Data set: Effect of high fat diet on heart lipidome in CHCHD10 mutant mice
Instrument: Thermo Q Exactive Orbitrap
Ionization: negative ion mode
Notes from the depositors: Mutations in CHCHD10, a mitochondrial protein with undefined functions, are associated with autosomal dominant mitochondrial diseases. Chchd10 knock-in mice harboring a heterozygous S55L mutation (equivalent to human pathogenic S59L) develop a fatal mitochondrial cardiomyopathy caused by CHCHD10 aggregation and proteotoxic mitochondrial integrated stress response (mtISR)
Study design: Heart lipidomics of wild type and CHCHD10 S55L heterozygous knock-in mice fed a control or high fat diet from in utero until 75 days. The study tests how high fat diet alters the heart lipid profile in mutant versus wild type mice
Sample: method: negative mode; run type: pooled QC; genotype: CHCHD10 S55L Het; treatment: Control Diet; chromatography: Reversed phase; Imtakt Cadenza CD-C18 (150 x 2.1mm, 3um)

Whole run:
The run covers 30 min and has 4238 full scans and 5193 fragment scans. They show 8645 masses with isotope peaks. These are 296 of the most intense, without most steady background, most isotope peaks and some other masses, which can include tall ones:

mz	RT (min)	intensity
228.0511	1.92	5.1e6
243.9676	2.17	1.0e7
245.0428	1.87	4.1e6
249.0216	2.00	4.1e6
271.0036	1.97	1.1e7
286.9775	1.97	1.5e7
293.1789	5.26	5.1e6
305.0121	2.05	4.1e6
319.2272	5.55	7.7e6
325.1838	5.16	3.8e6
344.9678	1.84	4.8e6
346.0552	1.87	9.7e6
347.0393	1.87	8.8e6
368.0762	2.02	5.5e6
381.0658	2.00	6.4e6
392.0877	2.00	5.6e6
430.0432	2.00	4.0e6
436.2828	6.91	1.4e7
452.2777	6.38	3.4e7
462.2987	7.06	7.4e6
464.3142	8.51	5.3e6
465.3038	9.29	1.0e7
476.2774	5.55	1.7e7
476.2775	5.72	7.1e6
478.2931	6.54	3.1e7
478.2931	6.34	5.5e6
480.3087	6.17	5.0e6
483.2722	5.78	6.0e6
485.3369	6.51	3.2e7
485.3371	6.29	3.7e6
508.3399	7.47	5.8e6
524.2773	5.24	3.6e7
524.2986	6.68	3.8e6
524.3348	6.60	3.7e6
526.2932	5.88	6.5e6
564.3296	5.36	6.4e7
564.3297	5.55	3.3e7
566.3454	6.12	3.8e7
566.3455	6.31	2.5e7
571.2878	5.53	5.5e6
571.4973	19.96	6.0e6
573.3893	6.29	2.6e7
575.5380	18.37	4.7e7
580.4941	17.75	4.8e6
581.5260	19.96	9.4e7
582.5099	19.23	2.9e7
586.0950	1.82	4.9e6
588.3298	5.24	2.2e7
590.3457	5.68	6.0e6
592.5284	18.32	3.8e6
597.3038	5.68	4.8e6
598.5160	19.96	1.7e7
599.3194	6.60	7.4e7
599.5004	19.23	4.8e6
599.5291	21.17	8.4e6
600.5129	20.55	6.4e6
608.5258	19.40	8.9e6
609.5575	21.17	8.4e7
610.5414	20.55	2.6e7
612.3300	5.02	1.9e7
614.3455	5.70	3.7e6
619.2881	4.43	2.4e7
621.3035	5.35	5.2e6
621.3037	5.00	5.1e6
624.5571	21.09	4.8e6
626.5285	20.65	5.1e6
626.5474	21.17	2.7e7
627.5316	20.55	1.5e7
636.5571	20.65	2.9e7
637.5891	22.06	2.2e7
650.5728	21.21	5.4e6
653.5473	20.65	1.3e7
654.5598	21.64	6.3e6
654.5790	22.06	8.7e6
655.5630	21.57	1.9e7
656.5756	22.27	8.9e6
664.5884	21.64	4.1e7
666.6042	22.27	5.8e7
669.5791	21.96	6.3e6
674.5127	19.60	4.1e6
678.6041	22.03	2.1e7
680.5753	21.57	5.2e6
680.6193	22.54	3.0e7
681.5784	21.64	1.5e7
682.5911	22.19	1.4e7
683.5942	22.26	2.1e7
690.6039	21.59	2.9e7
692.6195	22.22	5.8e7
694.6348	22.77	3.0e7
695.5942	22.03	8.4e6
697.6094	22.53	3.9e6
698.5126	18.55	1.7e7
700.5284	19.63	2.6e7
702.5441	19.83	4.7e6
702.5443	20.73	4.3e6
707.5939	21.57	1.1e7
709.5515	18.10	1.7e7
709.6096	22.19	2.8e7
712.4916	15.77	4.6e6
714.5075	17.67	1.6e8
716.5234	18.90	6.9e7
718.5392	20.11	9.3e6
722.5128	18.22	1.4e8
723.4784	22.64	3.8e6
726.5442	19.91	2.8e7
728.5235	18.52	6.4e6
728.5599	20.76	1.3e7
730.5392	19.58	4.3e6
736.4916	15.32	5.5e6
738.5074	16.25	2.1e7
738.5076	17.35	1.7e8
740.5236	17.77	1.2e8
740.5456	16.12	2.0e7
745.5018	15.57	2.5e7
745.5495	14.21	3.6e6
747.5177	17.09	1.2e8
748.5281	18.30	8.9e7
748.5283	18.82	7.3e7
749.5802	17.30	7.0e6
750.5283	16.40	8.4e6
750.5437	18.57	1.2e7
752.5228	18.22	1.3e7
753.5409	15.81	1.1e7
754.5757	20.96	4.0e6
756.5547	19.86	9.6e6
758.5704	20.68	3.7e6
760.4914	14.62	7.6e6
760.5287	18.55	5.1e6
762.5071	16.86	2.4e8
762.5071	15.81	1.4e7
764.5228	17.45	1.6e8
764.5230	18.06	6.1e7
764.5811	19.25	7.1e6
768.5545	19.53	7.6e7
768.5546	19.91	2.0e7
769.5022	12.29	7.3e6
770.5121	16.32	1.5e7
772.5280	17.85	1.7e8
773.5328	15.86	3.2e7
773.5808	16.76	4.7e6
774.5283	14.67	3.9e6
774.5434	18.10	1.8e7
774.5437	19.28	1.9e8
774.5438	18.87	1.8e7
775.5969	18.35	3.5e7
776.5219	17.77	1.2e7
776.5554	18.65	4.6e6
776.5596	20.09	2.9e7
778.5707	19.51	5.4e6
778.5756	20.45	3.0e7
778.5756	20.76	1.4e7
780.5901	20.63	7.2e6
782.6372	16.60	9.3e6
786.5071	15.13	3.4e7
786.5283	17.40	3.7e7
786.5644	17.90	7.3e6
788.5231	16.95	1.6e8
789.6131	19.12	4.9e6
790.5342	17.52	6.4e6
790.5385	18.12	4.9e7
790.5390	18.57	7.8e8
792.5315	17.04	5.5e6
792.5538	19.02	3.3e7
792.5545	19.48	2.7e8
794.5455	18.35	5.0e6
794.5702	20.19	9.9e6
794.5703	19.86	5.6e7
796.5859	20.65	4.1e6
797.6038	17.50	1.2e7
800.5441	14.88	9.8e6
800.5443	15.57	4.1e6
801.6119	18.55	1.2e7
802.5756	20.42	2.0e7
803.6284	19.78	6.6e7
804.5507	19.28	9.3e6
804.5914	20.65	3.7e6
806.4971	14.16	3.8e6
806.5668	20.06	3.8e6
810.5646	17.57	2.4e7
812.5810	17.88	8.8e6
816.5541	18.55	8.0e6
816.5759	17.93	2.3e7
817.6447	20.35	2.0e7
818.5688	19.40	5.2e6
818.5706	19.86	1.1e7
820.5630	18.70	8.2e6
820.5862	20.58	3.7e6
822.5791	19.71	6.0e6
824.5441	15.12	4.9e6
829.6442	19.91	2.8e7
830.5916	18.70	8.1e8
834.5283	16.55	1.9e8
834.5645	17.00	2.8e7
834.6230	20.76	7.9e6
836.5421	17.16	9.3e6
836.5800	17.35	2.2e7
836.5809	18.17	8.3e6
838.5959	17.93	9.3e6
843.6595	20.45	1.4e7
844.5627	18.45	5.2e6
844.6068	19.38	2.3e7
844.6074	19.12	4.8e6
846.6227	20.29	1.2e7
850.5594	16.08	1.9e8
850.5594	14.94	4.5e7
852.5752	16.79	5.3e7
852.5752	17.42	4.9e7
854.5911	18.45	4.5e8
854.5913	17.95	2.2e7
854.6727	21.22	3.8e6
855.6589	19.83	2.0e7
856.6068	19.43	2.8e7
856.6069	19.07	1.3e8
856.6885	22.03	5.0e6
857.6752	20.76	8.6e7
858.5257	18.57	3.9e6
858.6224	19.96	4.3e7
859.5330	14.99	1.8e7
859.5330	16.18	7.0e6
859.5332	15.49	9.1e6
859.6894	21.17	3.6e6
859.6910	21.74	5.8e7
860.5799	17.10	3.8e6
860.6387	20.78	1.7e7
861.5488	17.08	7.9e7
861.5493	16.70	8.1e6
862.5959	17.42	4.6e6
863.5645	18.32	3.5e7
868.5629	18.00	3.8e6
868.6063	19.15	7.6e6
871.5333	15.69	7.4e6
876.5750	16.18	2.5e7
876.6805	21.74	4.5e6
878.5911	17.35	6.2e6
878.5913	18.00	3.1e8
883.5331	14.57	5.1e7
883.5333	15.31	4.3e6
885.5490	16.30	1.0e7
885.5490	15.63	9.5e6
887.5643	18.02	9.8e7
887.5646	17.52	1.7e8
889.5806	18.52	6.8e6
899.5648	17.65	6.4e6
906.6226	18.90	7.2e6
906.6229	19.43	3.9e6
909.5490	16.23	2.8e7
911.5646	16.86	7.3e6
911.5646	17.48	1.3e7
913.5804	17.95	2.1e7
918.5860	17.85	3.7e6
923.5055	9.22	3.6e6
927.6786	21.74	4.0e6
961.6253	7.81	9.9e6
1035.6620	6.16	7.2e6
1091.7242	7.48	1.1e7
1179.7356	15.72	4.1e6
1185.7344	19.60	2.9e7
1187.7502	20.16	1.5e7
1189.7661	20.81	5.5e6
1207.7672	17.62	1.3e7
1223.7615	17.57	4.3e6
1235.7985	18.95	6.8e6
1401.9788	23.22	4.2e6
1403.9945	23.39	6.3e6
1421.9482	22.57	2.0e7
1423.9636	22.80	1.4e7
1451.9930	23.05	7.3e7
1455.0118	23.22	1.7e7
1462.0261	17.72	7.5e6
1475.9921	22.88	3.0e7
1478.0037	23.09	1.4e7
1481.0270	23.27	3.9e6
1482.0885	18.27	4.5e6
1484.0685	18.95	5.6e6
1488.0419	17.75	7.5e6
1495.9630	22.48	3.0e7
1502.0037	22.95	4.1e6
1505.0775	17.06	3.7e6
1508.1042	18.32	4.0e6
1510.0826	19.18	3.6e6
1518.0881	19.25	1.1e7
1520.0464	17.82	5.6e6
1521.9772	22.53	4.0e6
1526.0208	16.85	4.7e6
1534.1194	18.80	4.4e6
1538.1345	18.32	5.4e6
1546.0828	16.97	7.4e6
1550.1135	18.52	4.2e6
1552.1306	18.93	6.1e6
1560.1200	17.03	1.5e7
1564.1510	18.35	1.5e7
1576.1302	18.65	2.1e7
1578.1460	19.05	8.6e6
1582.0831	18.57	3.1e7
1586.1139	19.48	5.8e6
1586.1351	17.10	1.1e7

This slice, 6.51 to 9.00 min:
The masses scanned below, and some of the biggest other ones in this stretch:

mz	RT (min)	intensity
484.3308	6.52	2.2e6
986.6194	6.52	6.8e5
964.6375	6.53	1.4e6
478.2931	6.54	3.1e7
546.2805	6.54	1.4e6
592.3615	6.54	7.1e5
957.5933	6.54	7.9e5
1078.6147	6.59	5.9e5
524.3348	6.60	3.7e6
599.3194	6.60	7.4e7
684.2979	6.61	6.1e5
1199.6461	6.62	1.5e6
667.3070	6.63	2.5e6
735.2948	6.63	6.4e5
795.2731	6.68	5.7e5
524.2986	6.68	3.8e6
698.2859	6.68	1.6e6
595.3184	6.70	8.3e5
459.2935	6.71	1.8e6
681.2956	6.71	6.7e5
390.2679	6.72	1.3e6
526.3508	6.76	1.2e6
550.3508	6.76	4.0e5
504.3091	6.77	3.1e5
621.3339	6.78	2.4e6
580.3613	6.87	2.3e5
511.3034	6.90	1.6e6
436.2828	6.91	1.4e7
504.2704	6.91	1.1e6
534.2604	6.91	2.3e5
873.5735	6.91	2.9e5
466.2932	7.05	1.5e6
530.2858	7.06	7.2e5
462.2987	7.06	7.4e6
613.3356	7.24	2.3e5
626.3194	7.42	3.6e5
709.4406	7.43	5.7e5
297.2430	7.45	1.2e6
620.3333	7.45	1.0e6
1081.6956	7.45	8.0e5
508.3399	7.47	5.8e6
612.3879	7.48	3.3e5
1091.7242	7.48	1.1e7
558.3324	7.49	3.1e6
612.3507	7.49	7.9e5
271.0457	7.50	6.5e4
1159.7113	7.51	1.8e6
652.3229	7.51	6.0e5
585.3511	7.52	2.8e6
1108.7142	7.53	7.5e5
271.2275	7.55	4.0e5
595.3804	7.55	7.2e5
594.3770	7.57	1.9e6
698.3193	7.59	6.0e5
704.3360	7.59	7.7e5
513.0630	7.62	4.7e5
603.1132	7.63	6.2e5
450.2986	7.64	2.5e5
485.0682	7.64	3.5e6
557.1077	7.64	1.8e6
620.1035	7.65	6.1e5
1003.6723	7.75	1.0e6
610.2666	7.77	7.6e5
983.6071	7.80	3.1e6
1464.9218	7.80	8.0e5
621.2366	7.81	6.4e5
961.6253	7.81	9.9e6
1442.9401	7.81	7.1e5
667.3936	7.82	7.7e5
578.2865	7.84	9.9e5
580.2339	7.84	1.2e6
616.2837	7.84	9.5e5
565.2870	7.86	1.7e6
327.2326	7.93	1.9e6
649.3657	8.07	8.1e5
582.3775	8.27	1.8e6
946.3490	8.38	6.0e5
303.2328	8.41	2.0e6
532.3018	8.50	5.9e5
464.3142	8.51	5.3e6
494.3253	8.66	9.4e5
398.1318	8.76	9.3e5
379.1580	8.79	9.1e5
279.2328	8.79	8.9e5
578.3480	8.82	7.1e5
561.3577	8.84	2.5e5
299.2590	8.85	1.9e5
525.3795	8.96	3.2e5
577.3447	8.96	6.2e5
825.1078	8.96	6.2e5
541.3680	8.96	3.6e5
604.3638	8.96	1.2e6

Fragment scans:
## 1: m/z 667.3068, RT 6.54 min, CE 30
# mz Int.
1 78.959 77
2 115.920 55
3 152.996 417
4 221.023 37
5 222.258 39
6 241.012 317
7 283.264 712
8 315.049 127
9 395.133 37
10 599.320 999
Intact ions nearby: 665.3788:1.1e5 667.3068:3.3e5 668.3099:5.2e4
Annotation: Likely the lipid LPI 18:0 (C27H53O12P, [M-H+HCOONa]-). This ion alone may not settle the call.
Peak assignments:
  78.959 O3P-
  283.264 C18H35O2-
  599.320 C27H52O12P- (CHNaO2 lost)

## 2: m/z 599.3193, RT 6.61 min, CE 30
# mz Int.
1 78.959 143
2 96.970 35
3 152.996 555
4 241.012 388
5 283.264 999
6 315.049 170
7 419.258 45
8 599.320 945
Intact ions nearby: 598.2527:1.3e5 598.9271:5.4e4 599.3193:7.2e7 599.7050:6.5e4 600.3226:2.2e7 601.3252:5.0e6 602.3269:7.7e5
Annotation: Comes out with scan 1, and the two masses fit one molecule, C27H53O12P, as [M-H+HCOONa]- there and [M-H]- here. lysophosphatidylinositol; LPI 18:0; C27H53O12P; [M-H]-.
Peak assignments:
  78.959 O3P-
  152.996 C3H6O5P-
  241.012 C6H10O8P-
  283.264 C18H35O2-
  315.049 C9H16O10P-
  599.320 precursor

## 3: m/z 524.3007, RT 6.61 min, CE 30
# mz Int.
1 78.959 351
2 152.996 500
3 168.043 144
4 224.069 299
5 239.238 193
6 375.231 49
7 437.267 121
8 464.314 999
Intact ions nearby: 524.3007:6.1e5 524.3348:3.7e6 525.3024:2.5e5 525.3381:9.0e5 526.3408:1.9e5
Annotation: The ion is C24H47NO9P-.
Peak assignments:
  78.959 O3P-
  152.996 C3H6O5P-
  168.043 C4H11NO4P-
  224.069 C7H15NO5P-
  239.238 C16H31O-
  375.231 C19H36O5P-
  437.267 C21H42O7P- (C3H5NO2 lost)

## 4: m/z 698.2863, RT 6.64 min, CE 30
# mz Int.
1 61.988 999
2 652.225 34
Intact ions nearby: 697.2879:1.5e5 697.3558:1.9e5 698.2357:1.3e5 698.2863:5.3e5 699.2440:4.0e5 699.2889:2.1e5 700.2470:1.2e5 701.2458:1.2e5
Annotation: Ranked ion formulas (unconfirmed): C40H45NO8P- 0.08.

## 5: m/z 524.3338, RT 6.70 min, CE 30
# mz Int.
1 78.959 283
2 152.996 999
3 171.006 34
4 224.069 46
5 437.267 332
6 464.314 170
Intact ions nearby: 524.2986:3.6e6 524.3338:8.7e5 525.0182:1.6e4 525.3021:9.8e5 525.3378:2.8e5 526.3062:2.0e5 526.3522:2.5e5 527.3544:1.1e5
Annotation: Ion formula probably C25H51NO8P-. The spectrum may be mixed.
Peak assignments:
  78.959 O3P-
  152.996 C3H6O5P-
  224.069 C7H15NO5P-
  437.267 C21H42O7P- (C4H9NO lost)
  464.314 C23H47NO6P- (C2H4O2 lost)

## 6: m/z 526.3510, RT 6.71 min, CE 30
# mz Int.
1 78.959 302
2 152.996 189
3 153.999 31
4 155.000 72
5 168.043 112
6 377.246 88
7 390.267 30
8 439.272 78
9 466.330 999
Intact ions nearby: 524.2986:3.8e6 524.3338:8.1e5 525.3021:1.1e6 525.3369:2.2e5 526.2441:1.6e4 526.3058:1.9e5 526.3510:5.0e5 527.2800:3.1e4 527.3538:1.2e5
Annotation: The ion is C25H53NO8P-.
Peak assignments:
  78.959 O3P-
  152.996 C3H6O5P-
  168.043 C4H11NO4P-
  377.246 C19H38O5P-
  466.330 C23H49NO6P- (C2H4O2 lost)

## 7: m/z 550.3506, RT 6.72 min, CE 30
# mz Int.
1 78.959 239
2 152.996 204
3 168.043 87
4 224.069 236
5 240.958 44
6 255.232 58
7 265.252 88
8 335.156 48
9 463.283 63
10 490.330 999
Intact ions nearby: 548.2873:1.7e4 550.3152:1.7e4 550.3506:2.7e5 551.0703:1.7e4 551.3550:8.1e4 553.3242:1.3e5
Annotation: A weak lead: LPC O-18:2, C26H52NO6P, [M+HCOO]-.
Peak assignments:
  78.959 O3P-
  152.996 C3H6O5P-
  168.043 C4H11NO4P-
  224.069 C7H15NO5P-
  255.232 C16H31O2-
  463.283 C23H44O7P- (C4H9NO lost)
  490.330 C25H49NO6P- (C2H4O2 lost)

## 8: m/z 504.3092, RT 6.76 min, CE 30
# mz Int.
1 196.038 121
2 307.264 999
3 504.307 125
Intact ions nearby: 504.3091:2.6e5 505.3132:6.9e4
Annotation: C25H47NO7P-; most likely C25H48NO7P as [M-H]-. No structure assigned.
Peak assignments:
  196.038 C5H11NO5P-
  307.264 C20H35O2-
  504.307 precursor

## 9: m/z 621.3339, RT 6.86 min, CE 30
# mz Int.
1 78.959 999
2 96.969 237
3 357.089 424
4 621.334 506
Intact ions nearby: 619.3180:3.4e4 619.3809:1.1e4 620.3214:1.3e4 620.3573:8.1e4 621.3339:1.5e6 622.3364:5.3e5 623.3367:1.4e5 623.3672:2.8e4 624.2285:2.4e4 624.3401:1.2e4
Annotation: C29H54N2O8PS-; most likely C29H55N2O8PS as [M-H]-. No structure assigned.
Peak assignments:
  78.959 O3P-
  96.969 H2O4P-
  357.089 C11H22N2O7PS-
  621.334 precursor
Candidates for C29H55N2O8PS [M-H]-, with the chance of each:
  CCCCCCCCC=CCCCCCCCC(=O)SCCNC(=O)CCNC(=O)C(O)C(C)(C)COP(=O)(O)O 0.48
  CCCCCCCCC=CCCCCCCCC(=O)OC(C(=O)NCCC(=O)NCCS)C(C)(C)COP(=O)(O)O (in silico) 0.04
  other 0.48

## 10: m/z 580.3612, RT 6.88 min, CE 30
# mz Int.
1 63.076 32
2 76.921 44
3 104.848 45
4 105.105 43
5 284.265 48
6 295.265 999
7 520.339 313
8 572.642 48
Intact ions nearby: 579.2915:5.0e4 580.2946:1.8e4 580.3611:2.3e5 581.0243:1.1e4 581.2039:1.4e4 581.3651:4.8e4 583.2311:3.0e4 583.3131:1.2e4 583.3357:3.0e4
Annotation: Level 3: LPC 19:1 | C27H54NO7P | [M+HCOO]-.
Peak assignments:
  295.265 C19H35O2-
  520.339 C26H51NO7P- (C2H4O2 lost)

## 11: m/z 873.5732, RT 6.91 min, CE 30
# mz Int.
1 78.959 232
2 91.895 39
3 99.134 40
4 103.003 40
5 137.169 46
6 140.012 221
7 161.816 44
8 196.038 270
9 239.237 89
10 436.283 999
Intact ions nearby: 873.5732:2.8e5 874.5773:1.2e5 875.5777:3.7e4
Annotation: The ion is C42H87N2O12P2-. Likely class: Glycerophospholipids.
Peak assignments:
  78.959 O3P-
  140.012 C2H7NO4P-
  196.038 C5H11NO5P-
  239.237 C16H31O-
  436.283 C21H43NO6P-

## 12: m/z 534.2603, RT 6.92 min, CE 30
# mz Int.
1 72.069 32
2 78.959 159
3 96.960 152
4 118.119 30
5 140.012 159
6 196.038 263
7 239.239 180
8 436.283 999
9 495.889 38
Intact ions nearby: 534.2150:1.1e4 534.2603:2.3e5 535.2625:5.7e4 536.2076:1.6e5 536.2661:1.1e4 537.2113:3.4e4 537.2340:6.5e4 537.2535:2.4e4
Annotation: Precursor ion composition C21H46NO10P2-; no structure assigned.
Peak assignments:
  78.959 O3P-
  140.012 C2H7NO4P-
  196.038 C5H11NO5P-
  239.239 C16H31O-
  436.283 C21H43NO6P- (H3PO4 lost)

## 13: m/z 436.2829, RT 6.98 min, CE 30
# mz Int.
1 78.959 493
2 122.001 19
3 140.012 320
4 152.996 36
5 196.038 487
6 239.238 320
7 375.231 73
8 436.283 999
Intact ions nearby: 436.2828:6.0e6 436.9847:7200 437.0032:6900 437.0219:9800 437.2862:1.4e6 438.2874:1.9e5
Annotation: The ion is C21H43NO6P-. Likely class: Glycerophospholipids.
Peak assignments:
  78.959 O3P-
  140.012 C2H7NO4P-
  152.996 C3H6O5P-
  196.038 C5H11NO5P-
  239.238 C16H31O-
  375.231 C19H36O5P- (C2H7NO lost)
  436.283 precursor

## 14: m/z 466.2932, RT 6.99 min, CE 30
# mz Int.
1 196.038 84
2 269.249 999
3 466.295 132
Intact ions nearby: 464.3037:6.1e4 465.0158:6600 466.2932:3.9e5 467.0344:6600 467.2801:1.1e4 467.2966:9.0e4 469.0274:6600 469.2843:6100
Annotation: [M-H]- of LPE 17:0, C22H46NO7P (rule-based lipid annotation).
Peak assignments:
  196.038 C5H11NO5P-
  269.249 C17H33O2-
  466.295 precursor

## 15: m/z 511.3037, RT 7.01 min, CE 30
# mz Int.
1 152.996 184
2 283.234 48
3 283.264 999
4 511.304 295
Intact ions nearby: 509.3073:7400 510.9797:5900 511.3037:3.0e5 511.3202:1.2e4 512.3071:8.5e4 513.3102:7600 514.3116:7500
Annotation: Lipid: LPG 18:0 (C24H49O9P, [M-H]-). The spectrum gives chain length, not branching or attachment site.
Peak assignments:
  152.996 C3H6O5P-
  283.264 C18H35O2-
  511.304 precursor

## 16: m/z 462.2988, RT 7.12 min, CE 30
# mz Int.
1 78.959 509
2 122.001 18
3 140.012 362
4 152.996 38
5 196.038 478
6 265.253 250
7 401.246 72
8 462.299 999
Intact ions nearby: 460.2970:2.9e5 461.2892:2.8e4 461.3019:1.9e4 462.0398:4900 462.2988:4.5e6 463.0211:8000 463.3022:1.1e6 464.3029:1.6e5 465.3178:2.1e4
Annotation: The ion is C23H45NO6P-.
Peak assignments:
  78.959 O3P-
  140.012 C2H7NO4P-
  152.996 C3H6O5P-
  196.038 C5H11NO5P-
  265.253 C18H33O-
  401.246 C21H38O5P- (C2H7NO lost)
  462.299 precursor

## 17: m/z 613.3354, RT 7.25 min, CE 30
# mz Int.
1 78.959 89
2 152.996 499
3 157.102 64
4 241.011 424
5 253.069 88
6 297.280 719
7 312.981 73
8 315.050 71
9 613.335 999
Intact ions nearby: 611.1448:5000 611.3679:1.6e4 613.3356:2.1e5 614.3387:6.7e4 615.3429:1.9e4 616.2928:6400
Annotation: Fragments are those of a lysophosphatidylinositol. Mass fits LPI 19:0, C28H55O12P, as [M-H]-. The spectrum gives chain length, not branching or attachment site.
Peak assignments:
  78.959 O3P-
  152.996 C3H6O5P-
  157.102 C12H13-
  241.011 C6H10O8P-
  297.280 C19H37O2-
  613.335 precursor

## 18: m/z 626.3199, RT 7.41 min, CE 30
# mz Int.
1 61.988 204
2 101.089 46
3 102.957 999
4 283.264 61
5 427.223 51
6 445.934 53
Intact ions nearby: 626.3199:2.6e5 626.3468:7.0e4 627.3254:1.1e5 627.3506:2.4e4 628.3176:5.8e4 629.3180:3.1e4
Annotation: Ion formula probably C27H55ClNNaO9P-. This ion alone may not settle the call.
Peak assignments:
  283.264 C18H35O2-

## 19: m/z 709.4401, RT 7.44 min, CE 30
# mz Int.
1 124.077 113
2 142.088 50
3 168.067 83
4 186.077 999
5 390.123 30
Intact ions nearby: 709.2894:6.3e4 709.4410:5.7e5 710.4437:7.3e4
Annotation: Unassigned.

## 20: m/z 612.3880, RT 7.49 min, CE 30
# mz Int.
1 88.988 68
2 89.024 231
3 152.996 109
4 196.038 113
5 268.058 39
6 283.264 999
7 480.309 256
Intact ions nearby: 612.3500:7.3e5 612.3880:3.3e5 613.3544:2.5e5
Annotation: Ion formula probably C29H59NO10P-. This ion alone may not settle the call. The spectrum may be mixed.
Peak assignments:
  88.988 C2HO4-
  89.024 C3H5O3-
  152.996 C3H6O5P-
  196.038 C5H11NO5P-
  283.264 C18H35O2-
  480.309 C23H47NO7P-

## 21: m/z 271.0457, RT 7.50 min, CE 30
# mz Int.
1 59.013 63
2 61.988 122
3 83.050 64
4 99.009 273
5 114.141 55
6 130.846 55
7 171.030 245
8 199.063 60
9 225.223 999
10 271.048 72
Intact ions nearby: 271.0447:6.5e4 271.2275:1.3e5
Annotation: Not annotated. The spectrum may be mixed.

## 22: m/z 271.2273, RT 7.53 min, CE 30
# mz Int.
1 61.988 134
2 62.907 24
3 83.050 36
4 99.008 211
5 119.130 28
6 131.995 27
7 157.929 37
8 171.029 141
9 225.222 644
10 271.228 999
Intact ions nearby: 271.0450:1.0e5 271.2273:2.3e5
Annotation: The ion is C16H31O3-.
Peak assignments:
  83.050 C5H7O-
  225.222 C15H29O- (CH2O2 lost)
  271.228 precursor

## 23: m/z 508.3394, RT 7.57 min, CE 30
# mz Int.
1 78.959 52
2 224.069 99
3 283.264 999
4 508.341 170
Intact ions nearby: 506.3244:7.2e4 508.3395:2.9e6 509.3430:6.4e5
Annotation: C25H51NO7P-; most likely C25H52NO7P as [M-H]-. No structure assigned.
Peak assignments:
  78.959 O3P-
  224.069 C7H15NO5P-
  283.264 C18H35O2-
  508.341 precursor
Candidates for C25H52NO7P [M-H]-, with the chance of each:
  CCCCCCCCCCCCCCCCCC(=O)OCC(O)COP(=O)(O)OCCN(C)C 0.47
  other 0.53

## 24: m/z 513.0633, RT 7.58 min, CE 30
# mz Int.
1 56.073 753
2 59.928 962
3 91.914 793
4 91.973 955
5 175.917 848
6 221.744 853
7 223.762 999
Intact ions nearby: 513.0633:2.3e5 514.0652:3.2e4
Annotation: Likely inorganic or metal-containing ion.

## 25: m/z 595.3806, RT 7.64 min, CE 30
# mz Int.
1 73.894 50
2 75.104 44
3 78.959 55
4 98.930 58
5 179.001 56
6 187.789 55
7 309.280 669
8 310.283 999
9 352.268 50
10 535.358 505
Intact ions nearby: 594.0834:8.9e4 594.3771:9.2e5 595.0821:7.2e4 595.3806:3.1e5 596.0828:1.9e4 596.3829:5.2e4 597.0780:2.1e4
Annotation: The ion is C29H57NO9P-. What was isolated is the M+1 isotope of that ion.

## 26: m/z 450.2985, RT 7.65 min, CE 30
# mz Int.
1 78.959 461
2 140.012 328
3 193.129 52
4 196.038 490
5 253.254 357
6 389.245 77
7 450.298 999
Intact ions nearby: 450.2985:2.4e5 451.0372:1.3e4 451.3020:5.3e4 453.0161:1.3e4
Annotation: The ion is C22H45NO6P-. Likely class: Glycerophospholipids.
Peak assignments:
  78.959 O3P-
  140.012 C2H7NO4P-
  196.038 C5H11NO5P-
  253.254 C17H33O-
  389.245 C20H38O5P- (C2H7NO lost)
  450.298 precursor

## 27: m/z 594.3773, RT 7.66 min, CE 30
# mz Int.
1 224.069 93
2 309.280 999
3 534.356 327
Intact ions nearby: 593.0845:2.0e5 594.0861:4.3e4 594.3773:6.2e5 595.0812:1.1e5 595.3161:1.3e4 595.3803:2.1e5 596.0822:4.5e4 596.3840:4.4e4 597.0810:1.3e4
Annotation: Fragments are those of a lysophosphatidylcholine. Mass fits LPC 20:1, C28H56NO7P, as [M+HCOO]-.
Peak assignments:
  224.069 C7H15NO5P-
  309.280 C20H37O2-
  534.356 C27H53NO7P- (C2H4O2 lost)

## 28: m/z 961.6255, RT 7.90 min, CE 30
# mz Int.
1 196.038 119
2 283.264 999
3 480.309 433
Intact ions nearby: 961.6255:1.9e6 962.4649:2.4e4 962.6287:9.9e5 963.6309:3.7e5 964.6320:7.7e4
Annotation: The ion is C46H95N2O14P2-.
Peak assignments:
  196.038 C5H11NO5P-
  283.264 C18H35O2-
  480.309 C23H47NO7P-

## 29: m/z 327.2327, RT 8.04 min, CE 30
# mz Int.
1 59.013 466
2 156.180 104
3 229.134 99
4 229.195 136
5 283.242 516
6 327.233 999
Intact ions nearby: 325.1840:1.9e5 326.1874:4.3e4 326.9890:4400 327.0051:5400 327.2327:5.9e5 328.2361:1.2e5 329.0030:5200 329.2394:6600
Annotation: A weak lead: FA 22:6, C22H32O2, [M-H]-.
Peak assignments:
  59.013 C2H3O2-
  229.195 C17H25- (C5H6O2 lost)
  283.242 C21H31- (CO2 lost)
  327.233 precursor

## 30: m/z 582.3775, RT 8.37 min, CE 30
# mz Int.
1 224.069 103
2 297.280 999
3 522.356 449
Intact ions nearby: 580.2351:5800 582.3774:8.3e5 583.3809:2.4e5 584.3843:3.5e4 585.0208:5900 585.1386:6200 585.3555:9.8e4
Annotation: LPC 19:0, C27H56NO7P, [M+HCOO]-; lysophosphatidylcholine by its class-specific fragments.
Peak assignments:
  224.069 C7H15NO5P-
  297.280 C19H37O2-
  522.356 C26H53NO7P- (C2H4O2 lost)

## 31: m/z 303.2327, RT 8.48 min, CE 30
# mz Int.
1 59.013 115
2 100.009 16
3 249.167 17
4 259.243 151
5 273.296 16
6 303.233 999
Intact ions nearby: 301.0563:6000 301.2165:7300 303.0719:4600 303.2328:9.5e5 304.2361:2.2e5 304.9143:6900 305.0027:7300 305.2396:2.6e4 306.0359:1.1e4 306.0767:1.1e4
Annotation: C20H31O2-; most likely C20H32O2 as [M-H]-. No structure assigned. Likely class: Fatty Acyls.
Peak assignments:
  59.013 C2H3O2-
  259.243 C19H31- (CO2 lost)
  303.233 precursor

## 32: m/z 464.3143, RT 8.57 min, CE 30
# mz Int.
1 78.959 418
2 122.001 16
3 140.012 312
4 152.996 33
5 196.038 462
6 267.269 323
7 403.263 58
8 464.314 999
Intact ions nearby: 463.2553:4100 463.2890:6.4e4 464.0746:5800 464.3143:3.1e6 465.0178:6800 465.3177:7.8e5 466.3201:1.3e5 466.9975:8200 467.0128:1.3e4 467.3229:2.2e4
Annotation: The ion is C23H47NO6P-.
Peak assignments:
  78.959 O3P-
  140.012 C2H7NO4P-
  152.996 C3H6O5P-
  196.038 C5H11NO5P-
  267.269 C18H35O-
  403.263 C21H40O5P- (C2H7NO lost)
  464.314 precursor

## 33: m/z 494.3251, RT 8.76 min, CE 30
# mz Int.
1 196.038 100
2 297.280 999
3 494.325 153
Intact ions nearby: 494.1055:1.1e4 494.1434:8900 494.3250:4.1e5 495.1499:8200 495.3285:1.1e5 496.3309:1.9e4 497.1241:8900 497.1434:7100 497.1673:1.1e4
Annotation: Lipid: LPE 19:0 (C24H50NO7P, [M-H]-). The spectrum gives chain length, not branching or attachment site.
Peak assignments:
  196.038 C5H11NO5P-
  297.280 C19H37O2-
  494.325 precursor

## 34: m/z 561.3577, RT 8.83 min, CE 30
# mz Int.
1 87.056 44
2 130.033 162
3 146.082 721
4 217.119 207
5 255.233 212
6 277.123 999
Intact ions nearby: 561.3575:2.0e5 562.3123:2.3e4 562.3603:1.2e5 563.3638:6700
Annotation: The ion is C28H53N2O7S-.
Peak assignments:
  87.056 C3H7N2O-
  130.033 C5H8NOS-
  146.082 C6H12NO3-
  217.119 C9H17N2O4-
  255.233 C16H31O2-

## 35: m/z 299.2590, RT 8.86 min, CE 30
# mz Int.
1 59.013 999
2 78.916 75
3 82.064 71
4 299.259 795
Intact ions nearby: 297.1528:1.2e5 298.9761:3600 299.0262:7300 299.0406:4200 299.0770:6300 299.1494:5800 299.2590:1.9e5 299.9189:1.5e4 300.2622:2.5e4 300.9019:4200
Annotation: C18H35O3-; most likely C18H36O3 as [M-H]-. No structure assigned.
Peak assignments:
  59.013 C2H3O2-
  299.259 precursor
Candidates for C18H36O3 [M-H]-, with the chance of each:
  3-hydroxyoctadecanoate, CCCCCCCCCCCCCCCC(O)CC(=O)O 0.35
  3-hydroxy-12,14-dimethylhexadecanoic acid, CCC(C)CC(C)CCCCCCCCC(O)CC(=O)O 0.04
  other 0.61

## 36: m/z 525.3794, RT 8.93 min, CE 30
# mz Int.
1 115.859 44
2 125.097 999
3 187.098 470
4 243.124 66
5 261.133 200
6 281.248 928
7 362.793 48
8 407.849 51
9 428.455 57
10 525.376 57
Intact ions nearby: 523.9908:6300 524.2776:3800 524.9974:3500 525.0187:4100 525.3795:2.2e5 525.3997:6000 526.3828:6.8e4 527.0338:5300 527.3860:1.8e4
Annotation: Ion formula probably C30H53O7-.
Peak assignments:
  125.097 C8H13O-
  187.098 C9H15O4-
  243.124 C12H19O5-
  281.248 C18H33O2-
  525.376 precursor

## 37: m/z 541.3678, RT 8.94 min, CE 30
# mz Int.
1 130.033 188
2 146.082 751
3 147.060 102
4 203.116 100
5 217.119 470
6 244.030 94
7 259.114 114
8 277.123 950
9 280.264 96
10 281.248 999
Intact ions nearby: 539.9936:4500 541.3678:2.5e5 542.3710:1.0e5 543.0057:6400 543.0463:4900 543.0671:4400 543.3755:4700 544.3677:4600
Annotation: C29H53N2O5S-; most likely C29H54N2O5S as [M-H]-. No structure assigned.
Peak assignments:
  130.033 C5H8NOS-
  146.082 C6H12NO3-
  147.060 C5H11N2OS-
  217.119 C9H17N2O4-
  280.264 C18H34NO-
  281.248 C18H33O2-

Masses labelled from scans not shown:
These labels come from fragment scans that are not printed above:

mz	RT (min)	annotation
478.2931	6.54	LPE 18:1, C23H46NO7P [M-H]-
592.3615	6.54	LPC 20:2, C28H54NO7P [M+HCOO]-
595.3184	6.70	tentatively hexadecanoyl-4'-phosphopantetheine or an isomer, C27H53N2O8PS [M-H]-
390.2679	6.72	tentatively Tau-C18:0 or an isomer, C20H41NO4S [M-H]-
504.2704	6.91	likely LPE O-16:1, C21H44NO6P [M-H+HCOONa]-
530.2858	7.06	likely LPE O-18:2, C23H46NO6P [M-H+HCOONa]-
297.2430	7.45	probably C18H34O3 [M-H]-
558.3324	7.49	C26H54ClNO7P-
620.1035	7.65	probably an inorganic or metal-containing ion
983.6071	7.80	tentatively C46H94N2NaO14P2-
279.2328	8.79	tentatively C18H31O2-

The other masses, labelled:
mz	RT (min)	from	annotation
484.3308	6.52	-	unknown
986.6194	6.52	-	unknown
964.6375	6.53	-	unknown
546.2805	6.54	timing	probably [M-H+HCOONa]- of the molecule that gives 478.2931 (LPE 18:1)
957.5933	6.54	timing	probably [2M-H]- of the molecule that gives 478.2931 (LPE 18:1)
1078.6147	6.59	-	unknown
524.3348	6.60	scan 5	tentatively C25H51NO8P- (the spectrum may be mixed)
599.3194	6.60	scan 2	LPI 18:0, C27H53O12P [M-H]-
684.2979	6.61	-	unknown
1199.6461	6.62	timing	probably [2M-H]- of the molecule that gives 599.3194 (LPI 18:0)
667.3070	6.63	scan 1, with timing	probably [M-H+HCOONa]- of the molecule that gives 599.3194 (LPI 18:0)
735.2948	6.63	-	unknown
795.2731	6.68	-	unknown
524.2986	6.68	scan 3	C24H47NO9P-
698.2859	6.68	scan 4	unknown
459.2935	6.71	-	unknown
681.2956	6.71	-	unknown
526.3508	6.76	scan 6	C25H53NO8P-
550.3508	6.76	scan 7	tentatively LPC O-18:2, C26H52NO6P [M+HCOO]-
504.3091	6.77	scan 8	probably C25H48NO7P [M-H]-
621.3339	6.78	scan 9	probably C29H55N2O8PS [M-H]-
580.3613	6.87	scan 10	LPC 19:1, C27H54NO7P [M+HCOO]-
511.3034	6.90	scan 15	LPG 18:0, C24H49O9P [M-H]-
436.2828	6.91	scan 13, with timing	probably [M-H]- of the molecule that gives 504.2704 (likely LPE O-16:1)
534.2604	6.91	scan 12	C21H46NO10P2-
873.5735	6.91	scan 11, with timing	probably [2M-H]- of the molecule that gives 504.2704 (likely LPE O-16:1)
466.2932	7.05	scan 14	LPE 17:0, C22H46NO7P [M-H]-
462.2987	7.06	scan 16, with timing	probably [M-H]- of the molecule that gives 530.2858 (likely LPE O-18:2)
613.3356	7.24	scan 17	LPI 19:0, C28H55O12P [M-H]-
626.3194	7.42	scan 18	tentatively C27H55ClNNaO9P-
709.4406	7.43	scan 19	unknown
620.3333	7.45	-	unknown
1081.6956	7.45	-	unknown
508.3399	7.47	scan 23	probably C25H52NO7P [M-H]-
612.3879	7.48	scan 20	tentatively C29H59NO10P- (the spectrum may be mixed)
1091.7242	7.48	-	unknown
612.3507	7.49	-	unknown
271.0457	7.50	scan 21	unknown
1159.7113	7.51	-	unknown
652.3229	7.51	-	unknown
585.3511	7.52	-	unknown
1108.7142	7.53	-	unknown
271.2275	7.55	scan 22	C16H31O3-
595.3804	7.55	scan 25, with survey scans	probably an isotope peak of 594.3770
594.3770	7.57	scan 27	LPC 20:1, C28H56NO7P [M+HCOO]-
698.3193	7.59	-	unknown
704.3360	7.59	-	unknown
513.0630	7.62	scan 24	probably an inorganic or metal-containing ion
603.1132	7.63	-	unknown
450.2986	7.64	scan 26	C22H45NO6P-
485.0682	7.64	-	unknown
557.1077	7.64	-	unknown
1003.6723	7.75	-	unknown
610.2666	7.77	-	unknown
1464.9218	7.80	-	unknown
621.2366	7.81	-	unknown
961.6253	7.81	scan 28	C46H95N2O14P2-
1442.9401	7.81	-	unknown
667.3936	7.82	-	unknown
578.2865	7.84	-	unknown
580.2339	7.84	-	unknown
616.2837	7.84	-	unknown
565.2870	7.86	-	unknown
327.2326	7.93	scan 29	tentatively FA 22:6, C22H32O2 [M-H]-
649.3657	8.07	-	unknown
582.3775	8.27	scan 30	LPC 19:0, C27H56NO7P [M+HCOO]-
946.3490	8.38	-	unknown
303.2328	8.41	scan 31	probably C20H32O2 [M-H]-
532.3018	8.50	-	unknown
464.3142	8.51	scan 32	C23H47NO6P-
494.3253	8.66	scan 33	LPE 19:0, C24H50NO7P [M-H]-
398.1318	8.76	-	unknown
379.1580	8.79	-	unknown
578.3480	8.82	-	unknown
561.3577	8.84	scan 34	C28H53N2O7S-
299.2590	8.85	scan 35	probably C18H36O3 [M-H]-
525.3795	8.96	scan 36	tentatively C30H53O7-
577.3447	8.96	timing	probably [M+Cl]- of the molecule that gives 541.3680 (C29H54N2O5S)
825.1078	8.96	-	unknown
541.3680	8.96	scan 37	probably C29H54N2O5S [M-H]-
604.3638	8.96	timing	probably [M+NO3]- of the molecule that gives 541.3680 (C29H54N2O5S)

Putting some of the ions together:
- At 6.54 min, 3 masses probably come from one molecule, LPE 18:1 (C23H46NO7P): 478.2931 [M-H]-, 546.2805 [M-H+HCOONa]- and 957.5933 [2M-H]-.
- At 6.60 min, 3 masses probably come from one molecule, LPI 18:0 (C27H53O12P): 599.3194 [M-H]-, 667.3070 [M-H+HCOONa]- and 1199.6461 [2M-H]-.
- At 6.91 min, 3 masses probably come from one molecule, likely LPE O-16:1 (C21H44NO6P): 504.2704 [M-H+HCOONa]-, 436.2828 [M-H]- and 873.5735 [2M-H]-.
- At 7.06 min, 2 masses probably come from one molecule, likely LPE O-18:2 (C23H46NO6P): 530.2858 [M-H+HCOONa]- and 462.2987 [M-H]-.
- At 8.96 min, 3 masses probably come from one molecule, C29H54N2O5S: 541.3680 [M-H]-, 577.3447 [M+Cl]- and 604.3638 [M+NO3]-.